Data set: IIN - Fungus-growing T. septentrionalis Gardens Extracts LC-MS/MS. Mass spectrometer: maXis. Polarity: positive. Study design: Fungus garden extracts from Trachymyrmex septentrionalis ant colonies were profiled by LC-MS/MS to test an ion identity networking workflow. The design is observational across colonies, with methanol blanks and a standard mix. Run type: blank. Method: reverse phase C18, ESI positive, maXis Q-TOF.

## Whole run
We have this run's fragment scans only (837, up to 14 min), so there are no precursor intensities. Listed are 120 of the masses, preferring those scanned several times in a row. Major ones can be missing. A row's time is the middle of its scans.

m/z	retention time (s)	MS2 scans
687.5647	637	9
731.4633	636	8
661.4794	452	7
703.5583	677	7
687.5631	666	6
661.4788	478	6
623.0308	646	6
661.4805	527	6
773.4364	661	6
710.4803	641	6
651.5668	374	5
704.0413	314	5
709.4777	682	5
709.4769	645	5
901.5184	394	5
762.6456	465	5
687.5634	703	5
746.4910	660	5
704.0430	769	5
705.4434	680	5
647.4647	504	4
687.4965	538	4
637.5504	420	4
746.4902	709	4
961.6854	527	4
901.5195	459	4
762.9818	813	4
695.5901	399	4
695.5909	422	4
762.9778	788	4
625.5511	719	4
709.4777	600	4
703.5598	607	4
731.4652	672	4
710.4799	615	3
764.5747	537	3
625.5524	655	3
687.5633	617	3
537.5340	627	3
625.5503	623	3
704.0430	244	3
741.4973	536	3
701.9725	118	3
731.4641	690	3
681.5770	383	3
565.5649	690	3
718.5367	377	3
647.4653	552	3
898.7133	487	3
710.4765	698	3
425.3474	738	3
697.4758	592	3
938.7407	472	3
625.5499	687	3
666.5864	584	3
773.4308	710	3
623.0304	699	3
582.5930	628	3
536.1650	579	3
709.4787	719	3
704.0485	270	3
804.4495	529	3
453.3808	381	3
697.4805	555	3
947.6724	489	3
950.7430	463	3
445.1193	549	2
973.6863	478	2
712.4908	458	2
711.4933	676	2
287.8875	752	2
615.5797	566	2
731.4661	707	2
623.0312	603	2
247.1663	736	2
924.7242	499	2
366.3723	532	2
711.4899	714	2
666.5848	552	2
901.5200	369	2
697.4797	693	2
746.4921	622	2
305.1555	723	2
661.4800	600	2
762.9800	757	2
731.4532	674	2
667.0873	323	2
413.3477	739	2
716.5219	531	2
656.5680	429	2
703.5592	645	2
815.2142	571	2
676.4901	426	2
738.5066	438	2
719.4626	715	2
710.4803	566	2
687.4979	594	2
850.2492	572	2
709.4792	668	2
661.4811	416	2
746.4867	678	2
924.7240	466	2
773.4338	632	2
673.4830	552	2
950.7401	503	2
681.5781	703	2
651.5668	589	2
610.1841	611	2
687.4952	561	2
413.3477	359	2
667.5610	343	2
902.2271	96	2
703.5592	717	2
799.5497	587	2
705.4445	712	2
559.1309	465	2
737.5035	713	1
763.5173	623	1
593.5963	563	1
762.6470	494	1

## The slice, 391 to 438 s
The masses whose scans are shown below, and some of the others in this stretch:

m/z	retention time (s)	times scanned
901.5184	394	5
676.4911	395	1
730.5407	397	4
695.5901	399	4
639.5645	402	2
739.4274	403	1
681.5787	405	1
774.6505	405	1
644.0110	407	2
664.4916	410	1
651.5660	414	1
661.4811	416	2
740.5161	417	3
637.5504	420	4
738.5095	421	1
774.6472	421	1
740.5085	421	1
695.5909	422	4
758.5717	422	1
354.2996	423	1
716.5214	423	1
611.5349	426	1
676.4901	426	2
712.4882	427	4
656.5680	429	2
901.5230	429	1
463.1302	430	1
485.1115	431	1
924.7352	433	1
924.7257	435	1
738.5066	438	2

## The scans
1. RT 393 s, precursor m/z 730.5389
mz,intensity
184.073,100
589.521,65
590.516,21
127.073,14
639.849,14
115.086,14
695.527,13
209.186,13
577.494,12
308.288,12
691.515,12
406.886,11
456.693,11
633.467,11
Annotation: Tentative composition C40H77NO8P+. Confidence 0.79.
Fragment ions: 590.516 C37H68NO4+; 589.521 C38H69O4+; 577.494 C33H70O5P+; 184.073 C5H15NO4P+

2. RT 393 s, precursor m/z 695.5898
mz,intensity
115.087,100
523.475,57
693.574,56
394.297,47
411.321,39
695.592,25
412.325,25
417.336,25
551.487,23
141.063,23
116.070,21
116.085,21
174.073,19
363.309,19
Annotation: Low-mass fragments fit 116.070 C5H10NO2+, 115.087 C5H11N2O+. No confident formula. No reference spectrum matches.

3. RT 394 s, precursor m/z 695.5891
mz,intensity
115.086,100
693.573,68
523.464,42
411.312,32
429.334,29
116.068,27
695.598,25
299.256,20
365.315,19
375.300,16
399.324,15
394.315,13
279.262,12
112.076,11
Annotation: Low-mass fragments fit 115.086 C5H11N2O+. No confident formula. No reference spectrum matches.

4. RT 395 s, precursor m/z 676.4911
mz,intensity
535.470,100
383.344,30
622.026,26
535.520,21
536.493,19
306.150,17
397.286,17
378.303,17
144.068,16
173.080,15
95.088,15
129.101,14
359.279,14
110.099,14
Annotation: Tentative composition C36H71NO8P+. Confidence 0.80.
Fragment ions: 535.470 C34H63O4+; 397.286 C23H42O3P+; 378.303 C23H40NO3+; 359.279 C20H39O5+; 173.080 C8H13O4+

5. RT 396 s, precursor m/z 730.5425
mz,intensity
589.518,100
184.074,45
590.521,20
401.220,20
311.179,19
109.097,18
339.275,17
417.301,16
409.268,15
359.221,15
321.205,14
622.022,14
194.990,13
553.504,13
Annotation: Tentative composition C40H77NO8P+. Confidence 0.79. Class: Glycerophospholipids. This scan alone may not settle the call.
Fragment ions: 589.518 C38H69O4+; 321.205 C19H29O4+

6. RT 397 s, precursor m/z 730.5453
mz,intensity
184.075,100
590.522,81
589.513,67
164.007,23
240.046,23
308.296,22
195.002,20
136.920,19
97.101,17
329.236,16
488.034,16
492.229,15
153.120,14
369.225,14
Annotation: Low-mass fragments fit 97.101 C7H13+. No confident formula. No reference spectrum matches.

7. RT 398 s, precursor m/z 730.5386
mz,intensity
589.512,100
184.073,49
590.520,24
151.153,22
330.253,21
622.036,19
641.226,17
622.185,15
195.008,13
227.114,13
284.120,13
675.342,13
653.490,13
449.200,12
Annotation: Tentative composition C40H77NO8P+. Confidence 0.81.
Fragment ions: 653.490 C38H70O6P+ (loss of C2H7NO2); 184.073 C5H15NO4P+

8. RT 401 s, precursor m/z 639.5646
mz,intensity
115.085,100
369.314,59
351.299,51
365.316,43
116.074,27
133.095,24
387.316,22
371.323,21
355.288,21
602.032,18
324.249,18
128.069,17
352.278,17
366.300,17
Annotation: Tentative composition C38H75N2O5+.

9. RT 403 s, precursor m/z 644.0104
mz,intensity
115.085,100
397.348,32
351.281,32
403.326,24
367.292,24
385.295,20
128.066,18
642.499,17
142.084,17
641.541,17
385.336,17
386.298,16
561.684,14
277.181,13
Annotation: Low-mass fragments fit 115.085 C5H11N2O+. No confident formula. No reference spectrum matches.

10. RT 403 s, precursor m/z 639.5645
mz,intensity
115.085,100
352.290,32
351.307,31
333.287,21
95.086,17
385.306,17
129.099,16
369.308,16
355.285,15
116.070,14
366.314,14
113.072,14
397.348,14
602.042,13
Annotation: Tentative composition C38H75N2O5+.

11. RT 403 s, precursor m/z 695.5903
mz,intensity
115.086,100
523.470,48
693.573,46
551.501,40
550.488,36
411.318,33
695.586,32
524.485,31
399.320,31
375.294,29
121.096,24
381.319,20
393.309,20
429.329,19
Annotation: Low-mass fragments fit 121.096 C4H13N2O2+, 115.086 C5H11N2O+. No confident formula. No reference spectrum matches.

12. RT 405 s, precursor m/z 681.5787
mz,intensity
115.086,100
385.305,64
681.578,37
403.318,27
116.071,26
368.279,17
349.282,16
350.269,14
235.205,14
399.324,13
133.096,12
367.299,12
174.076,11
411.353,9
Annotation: C40H77N2O6+; most likely C40H76N2O6 as [M+H]+. No structure assigned. This scan alone may not settle the call. Confidence 0.72.
Fragment ions: 681.578 C40H77N2O6+ precursor; 403.318 C21H43N2O5+; 399.324 C22H43N2O4+; 385.305 C21H41N2O4+; 368.279 C21H38NO4+; 367.299 C26H39O+; 350.269 C21H36NO3+; 235.205 C16H27O+; 174.076 C7H12NO4+; 133.096 C5H13N2O2+; 116.071 C5H10NO2+; 115.086 C5H11N2O+
Possible structures for C40H76N2O6 [M+H]+ (probability): CCCCCCCCCCCCCC(CC(=O)NC(CCCN)C(=O)O)OC(=O)C(O)CCCCCCCCC1CC1CCCCCC (21%); CCCCCCCCCCCCCC(CC(=O)NC(CCCN)C(=O)O)OC(=O)CC(O)CCCCCCCC1CC1CCCCCC (11%); something else (68%)

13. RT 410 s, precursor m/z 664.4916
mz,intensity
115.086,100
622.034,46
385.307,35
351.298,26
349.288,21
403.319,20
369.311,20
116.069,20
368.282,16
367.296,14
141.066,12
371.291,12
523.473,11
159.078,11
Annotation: Losses from the precursor: C2H8NO4P to 523.473. Low-mass fragments fit 116.069 C5H10NO2+, 115.086 C5H11N2O+. No confident formula. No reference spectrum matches.

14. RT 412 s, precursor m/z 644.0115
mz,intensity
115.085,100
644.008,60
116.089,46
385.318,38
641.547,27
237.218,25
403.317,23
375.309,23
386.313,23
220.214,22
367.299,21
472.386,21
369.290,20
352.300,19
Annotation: Low-mass fragments fit 115.085 C5H11N2O+. No confident formula. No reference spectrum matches.

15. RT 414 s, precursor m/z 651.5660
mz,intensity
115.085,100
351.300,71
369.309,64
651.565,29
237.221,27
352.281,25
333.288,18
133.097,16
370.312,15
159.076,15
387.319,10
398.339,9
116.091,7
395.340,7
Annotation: C39H75N2O5+; most likely C39H74N2O5 as [M+H]+. No structure assigned. Confidence 0.93. Class: Carboxylic acids and derivatives.
Fragment ions: 651.565 C39H75N2O5+ precursor; 387.319 C21H43N2O4+; 369.309 C21H41N2O3+; 351.300 C21H39N2O2+; 333.288 C21H37N2O+; 237.221 C16H29O+; 159.076 C6H11N2O3+; 133.097 C5H13N2O2+; 115.085 C5H11N2O+
Possible structures for C39H74N2O5 [M+H]+ (probability): CCCCCCCCC=CCCCCCCCC(=O)OC(CCCCCCCCCCCCC)CC(=O)NC(CCCN)C(=O)O (in silico) (9%); CCCCCCCCC=CCCCCCCCC(=O)OC(CCCCCCCC)CCCCCCC(=O)NC(CCCN)C(=O)O (7%); something else (84%)

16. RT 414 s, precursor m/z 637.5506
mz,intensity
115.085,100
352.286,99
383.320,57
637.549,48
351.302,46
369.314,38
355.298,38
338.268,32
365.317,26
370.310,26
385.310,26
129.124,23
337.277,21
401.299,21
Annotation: Tentative composition C38H73N2O5+. Confidence 0.74.
Fragment ions: 637.549 C38H73N2O5+ precursor; 401.299 C21H41N2O5+; 365.317 C22H41N2O2+; 355.298 C20H39N2O3+; 352.286 C21H38NO3+; 351.302 C21H39N2O2+; 338.268 C20H36NO3+; 115.085 C5H11N2O+
Possible structures for C38H72N2O5 [M+H]+ (probability): CCCCCCCC=CCCCCCCCC(=O)OC(CCCCCCCC)CCCCCCC(=O)NC(CCCN)C(=O)O (13%); CCCCCCC=CCCCCCCCC(=O)OC(CCCCCCCC)CCCCCCCC(=O)NC(CCCN)C(=O)O (11%); CCCCCCCCC=CCCCCCCCC(=O)OC(CCCCCCC)CCCCCCC(=O)NC(CCCN)C(=O)O (9%); something else (67%)

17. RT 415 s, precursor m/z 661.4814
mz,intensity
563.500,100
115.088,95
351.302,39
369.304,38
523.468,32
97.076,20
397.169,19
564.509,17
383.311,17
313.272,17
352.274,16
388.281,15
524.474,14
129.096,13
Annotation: Low-mass fragments fit 115.088 C5H11N2O+, 97.076 C5H9N2+. No confident formula. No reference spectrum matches.

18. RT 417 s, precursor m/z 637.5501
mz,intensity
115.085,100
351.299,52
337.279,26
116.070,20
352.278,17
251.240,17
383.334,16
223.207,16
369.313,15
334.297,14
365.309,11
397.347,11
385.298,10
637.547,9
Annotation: C38H73N2O5+; most likely C38H72N2O5 as [M+H]+. No structure assigned. Confidence 0.81.
Fragment ions: 637.547 C38H73N2O5+ precursor; 369.313 C21H41N2O3+; 351.299 C21H39N2O2+; 334.297 C18H40NO4+; 223.207 C15H27O+; 116.070 C5H10NO2+; 115.085 C5H11N2O+
Possible structures for C38H72N2O5 [M+H]+ (probability): CCCCCCC=CCCCCCCCC(=O)OC(CCCCCCCC)CCCCCCCC(=O)NC(CCCN)C(=O)O (20%); CCCCCCCC=CCCCCCCCC(=O)OC(CCCCCCCC)CCCCCCC(=O)NC(CCCN)C(=O)O (16%); CCCCCC=CCCCCCCCC(=O)OC(CCCCCCCCC)CCCCCCCC(=O)NC(CCCN)C(=O)O (10%); CCCCCCCCC=CCCCC(CCCCCCCC(=O)NC(CCCN)C(=O)O)OC(=O)CCCCCCCCCC (4%); something else (50%)

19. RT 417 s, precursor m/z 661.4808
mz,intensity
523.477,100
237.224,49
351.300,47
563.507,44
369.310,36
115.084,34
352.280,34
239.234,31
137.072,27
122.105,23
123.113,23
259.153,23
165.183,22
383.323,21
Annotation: Losses from the precursor: H3PO4 to 563.507. No confident formula. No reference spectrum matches.

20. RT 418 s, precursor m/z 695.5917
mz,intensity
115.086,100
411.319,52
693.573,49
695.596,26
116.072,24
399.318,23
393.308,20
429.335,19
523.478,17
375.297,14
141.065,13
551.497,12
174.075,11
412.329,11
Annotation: Low-mass fragments fit 116.072 C5H10NO2+, 115.086 C5H11N2O+. No confident formula. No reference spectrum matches.

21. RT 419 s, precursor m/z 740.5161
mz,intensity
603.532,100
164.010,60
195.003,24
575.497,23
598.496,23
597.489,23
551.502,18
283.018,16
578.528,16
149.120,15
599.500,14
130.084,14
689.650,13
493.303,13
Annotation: Losses from the precursor: C2H8NO4P to 599.500. Ranked ion formulas (unconfirmed): C41H75NO8P+ 0.10. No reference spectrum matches.

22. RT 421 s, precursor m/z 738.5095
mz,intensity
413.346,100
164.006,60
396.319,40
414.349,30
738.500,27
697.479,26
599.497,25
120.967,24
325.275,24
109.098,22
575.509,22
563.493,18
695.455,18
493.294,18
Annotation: Tentatively the lipid PE 34:2 (C39H74NO8P, [M+Na]+). Another ion of the same compound would help confirm this. Confidence 0.61.
Fragment ions: 738.500 C39H74NNaO8P+ precursor; 493.294 C24H46O8P+; 325.275 C20H37O3+; 120.967 C2H2O4P+

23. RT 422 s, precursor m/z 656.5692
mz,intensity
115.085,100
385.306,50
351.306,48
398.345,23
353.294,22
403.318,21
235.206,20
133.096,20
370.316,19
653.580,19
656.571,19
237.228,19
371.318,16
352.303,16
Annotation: Low-mass fragments fit 133.096 C5H13N2O2+, 115.085 C5H11N2O+. No confident formula. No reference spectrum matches.

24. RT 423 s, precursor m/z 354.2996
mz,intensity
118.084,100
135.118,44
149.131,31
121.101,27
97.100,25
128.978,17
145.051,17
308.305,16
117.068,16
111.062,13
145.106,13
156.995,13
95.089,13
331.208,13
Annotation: C21H40NO3+; most likely C21H39NO3 as [M+H]+. No structure assigned. Some main peaks are unassigned, so the spectrum may be mixed.

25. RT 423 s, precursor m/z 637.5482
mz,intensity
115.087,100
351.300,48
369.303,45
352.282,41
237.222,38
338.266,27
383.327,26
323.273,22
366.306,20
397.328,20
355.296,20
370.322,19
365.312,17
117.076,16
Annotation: Tentative composition C38H73N2O5+. This scan alone may not settle the call. Confidence 0.72.
Fragment ions: 397.328 C24H45O4+; 383.327 C22H43N2O3+; 355.296 C20H39N2O3+; 352.282 C21H38NO3+; 351.300 C21H39N2O2+; 338.266 C20H36NO3+; 323.273 C24H35+; 237.222 C16H29O+; 115.087 C5H11N2O+
Possible structures for C38H72N2O5 [M+H]+ (probability): CCCCCCCCC=CCCCCCCCC(=O)OC(CCCCCCC)CCCCCCC(=O)NC(CCCN)C(=O)O (9%); CCCCCCCCCC=CCCCCCCCC(=O)OC(CCCCCC)CCCCCCC(=O)NC(CCCN)C(=O)O (9%); CCCCCCC=CCCCCCCCC(=O)OC(CCCCCCCC)CCCCCCCC(=O)NC(CCCN)C(=O)O (6%); CCCCCCCC=CCCCCCCCC(=O)OC(CCCCCCCC)CCCCCCC(=O)NC(CCCN)C(=O)O (3%); something else (73%)

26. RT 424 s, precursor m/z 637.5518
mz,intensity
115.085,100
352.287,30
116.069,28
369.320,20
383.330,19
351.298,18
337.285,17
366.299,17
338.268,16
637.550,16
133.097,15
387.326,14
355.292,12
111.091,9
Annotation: C38H73N2O5+; most likely C38H72N2O5 as [M+H]+. No structure assigned. Confidence 0.74.
Fragment ions: 637.550 C38H73N2O5+ precursor; 366.299 C22H40NO3+; 355.292 C20H39N2O3+; 352.287 C21H38NO3+; 351.298 C21H39N2O2+; 338.268 C20H36NO3+; 337.285 C20H37N2O2+; 133.097 C5H13N2O2+; 116.069 C5H10NO2+; 111.091 C6H11N2+
Possible structures for C38H72N2O5 [M+H]+ (probability): CCCCCCCCC=CCCCCCCCC(=O)OC(CCCCCCC)CCCCCCC(=O)NC(CCCN)C(=O)O (15%); CCCCCCCCCC=CCCCCCCCC(=O)OC(CCCCCC)CCCCCCC(=O)NC(CCCN)C(=O)O (15%); CCCCCCC=CCCCCCCCC(=O)OC(CCCCCCCC)CCCCCCCC(=O)NC(CCCN)C(=O)O (10%); CCCCCCCC=CCCCCCCCC(=O)OC(CCCCCCCC)CCCCCCC(=O)NC(CCCN)C(=O)O (4%); something else (56%)

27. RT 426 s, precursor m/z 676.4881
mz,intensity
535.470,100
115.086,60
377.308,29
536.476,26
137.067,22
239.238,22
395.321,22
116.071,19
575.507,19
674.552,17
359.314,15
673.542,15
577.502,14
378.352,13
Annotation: Lipid: PE 31:1 (C36H70NO8P, [M+H]+).
Fragment ions: 535.470 C34H63O4+; 359.314 C21H43O4+; 239.238 C16H31O+; 116.071 C5H10NO2+

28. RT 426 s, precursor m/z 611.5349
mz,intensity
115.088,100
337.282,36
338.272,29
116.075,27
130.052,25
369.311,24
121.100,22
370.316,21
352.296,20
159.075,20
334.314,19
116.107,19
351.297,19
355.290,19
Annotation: Tentative composition C36H71N2O5+. Some main peaks are unassigned, so the spectrum may be mixed.

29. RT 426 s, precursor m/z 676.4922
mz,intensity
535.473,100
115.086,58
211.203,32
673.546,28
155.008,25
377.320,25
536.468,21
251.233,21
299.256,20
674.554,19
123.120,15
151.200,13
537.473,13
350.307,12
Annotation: [M+H]+ of PE 31:1, C36H70NO8P (rule-based lipid annotation).
Fragment ions: 536.468 C33H62NO4+; 535.473 C34H63O4+; 350.307 C22H40NO2+; 299.256 C18H35O3+

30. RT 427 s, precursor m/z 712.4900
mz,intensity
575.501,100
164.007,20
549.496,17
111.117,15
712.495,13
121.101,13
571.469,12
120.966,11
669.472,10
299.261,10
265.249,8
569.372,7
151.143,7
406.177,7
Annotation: Probably PE 34:4, C39H70NO8P, as [M+H]+. Confidence 0.74.
Fragment ions: 712.495 C39H71NO8P+ precursor; 575.501 C37H67O4+; 571.469 C37H63O4+; 121.101 C9H13+; 111.117 C8H15+

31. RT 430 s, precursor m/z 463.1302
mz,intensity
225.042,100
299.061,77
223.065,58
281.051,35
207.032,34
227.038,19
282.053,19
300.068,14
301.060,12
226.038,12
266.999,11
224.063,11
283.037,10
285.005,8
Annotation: No confident formula. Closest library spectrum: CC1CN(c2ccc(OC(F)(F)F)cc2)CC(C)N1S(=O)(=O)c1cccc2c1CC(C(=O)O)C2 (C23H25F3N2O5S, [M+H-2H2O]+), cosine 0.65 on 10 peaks; too weak to name it.

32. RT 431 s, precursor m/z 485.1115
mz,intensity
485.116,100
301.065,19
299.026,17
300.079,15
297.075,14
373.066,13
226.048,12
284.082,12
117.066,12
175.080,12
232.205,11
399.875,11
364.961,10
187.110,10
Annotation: Tentative composition C23H21F3N2NaO3S+. Another ion of the same compound would help confirm this. Confidence 0.80.
Fragment ions: 485.116 C23H21F3N2NaO3S+ precursor; 117.066 C4H9N2O2+

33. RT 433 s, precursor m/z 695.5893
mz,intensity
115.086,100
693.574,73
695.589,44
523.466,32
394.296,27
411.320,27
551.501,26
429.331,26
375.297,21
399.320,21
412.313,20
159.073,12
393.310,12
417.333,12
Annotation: Low-mass fragments fit 115.086 C5H11N2O+. No confident formula. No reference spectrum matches.

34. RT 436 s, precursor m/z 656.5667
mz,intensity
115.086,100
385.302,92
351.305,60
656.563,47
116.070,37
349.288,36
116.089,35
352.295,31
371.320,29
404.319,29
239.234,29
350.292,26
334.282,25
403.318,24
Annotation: Low-mass fragments fit 116.070 C5H10NO2+, 115.086 C5H11N2O+. No confident formula. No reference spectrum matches.

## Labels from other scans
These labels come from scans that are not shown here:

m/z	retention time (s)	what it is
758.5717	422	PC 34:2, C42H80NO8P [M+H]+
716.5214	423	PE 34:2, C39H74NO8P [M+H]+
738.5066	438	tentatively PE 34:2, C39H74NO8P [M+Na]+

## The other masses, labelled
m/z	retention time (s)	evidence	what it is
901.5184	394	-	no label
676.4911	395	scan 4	tentatively C36H71NO8P+
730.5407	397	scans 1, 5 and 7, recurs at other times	tentatively C40H77NO8P+ (perhaps background, or a peak's tail)
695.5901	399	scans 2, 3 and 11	no label
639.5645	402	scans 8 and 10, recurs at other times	tentatively C38H75N2O5+ (perhaps background, or a peak's tail)
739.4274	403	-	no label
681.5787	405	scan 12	probably C40H76N2O6 [M+H]+
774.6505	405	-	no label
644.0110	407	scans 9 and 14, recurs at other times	no label (perhaps background, or a peak's tail)
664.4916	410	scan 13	no label
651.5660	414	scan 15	probably C39H74N2O5 [M+H]+
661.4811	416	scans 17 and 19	no label
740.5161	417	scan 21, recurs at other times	no label (perhaps background, or a peak's tail)
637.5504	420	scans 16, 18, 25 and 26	probably C38H72N2O5 [M+H]+
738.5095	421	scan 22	tentatively PE 34:2, C39H74NO8P [M+Na]+
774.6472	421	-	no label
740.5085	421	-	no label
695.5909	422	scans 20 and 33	no label
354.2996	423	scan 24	probably C21H39NO3 [M+H]+ (the spectrum may be mixed)
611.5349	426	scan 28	tentatively C36H71N2O5+ (the spectrum may be mixed)
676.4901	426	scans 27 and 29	PE 31:1, C36H70NO8P [M+H]+
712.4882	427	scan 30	likely PE 34:4, C39H70NO8P [M+H]+
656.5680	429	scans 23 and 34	no label
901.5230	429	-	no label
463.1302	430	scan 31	no label
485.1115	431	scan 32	tentatively C23H21F3N2NaO3S+
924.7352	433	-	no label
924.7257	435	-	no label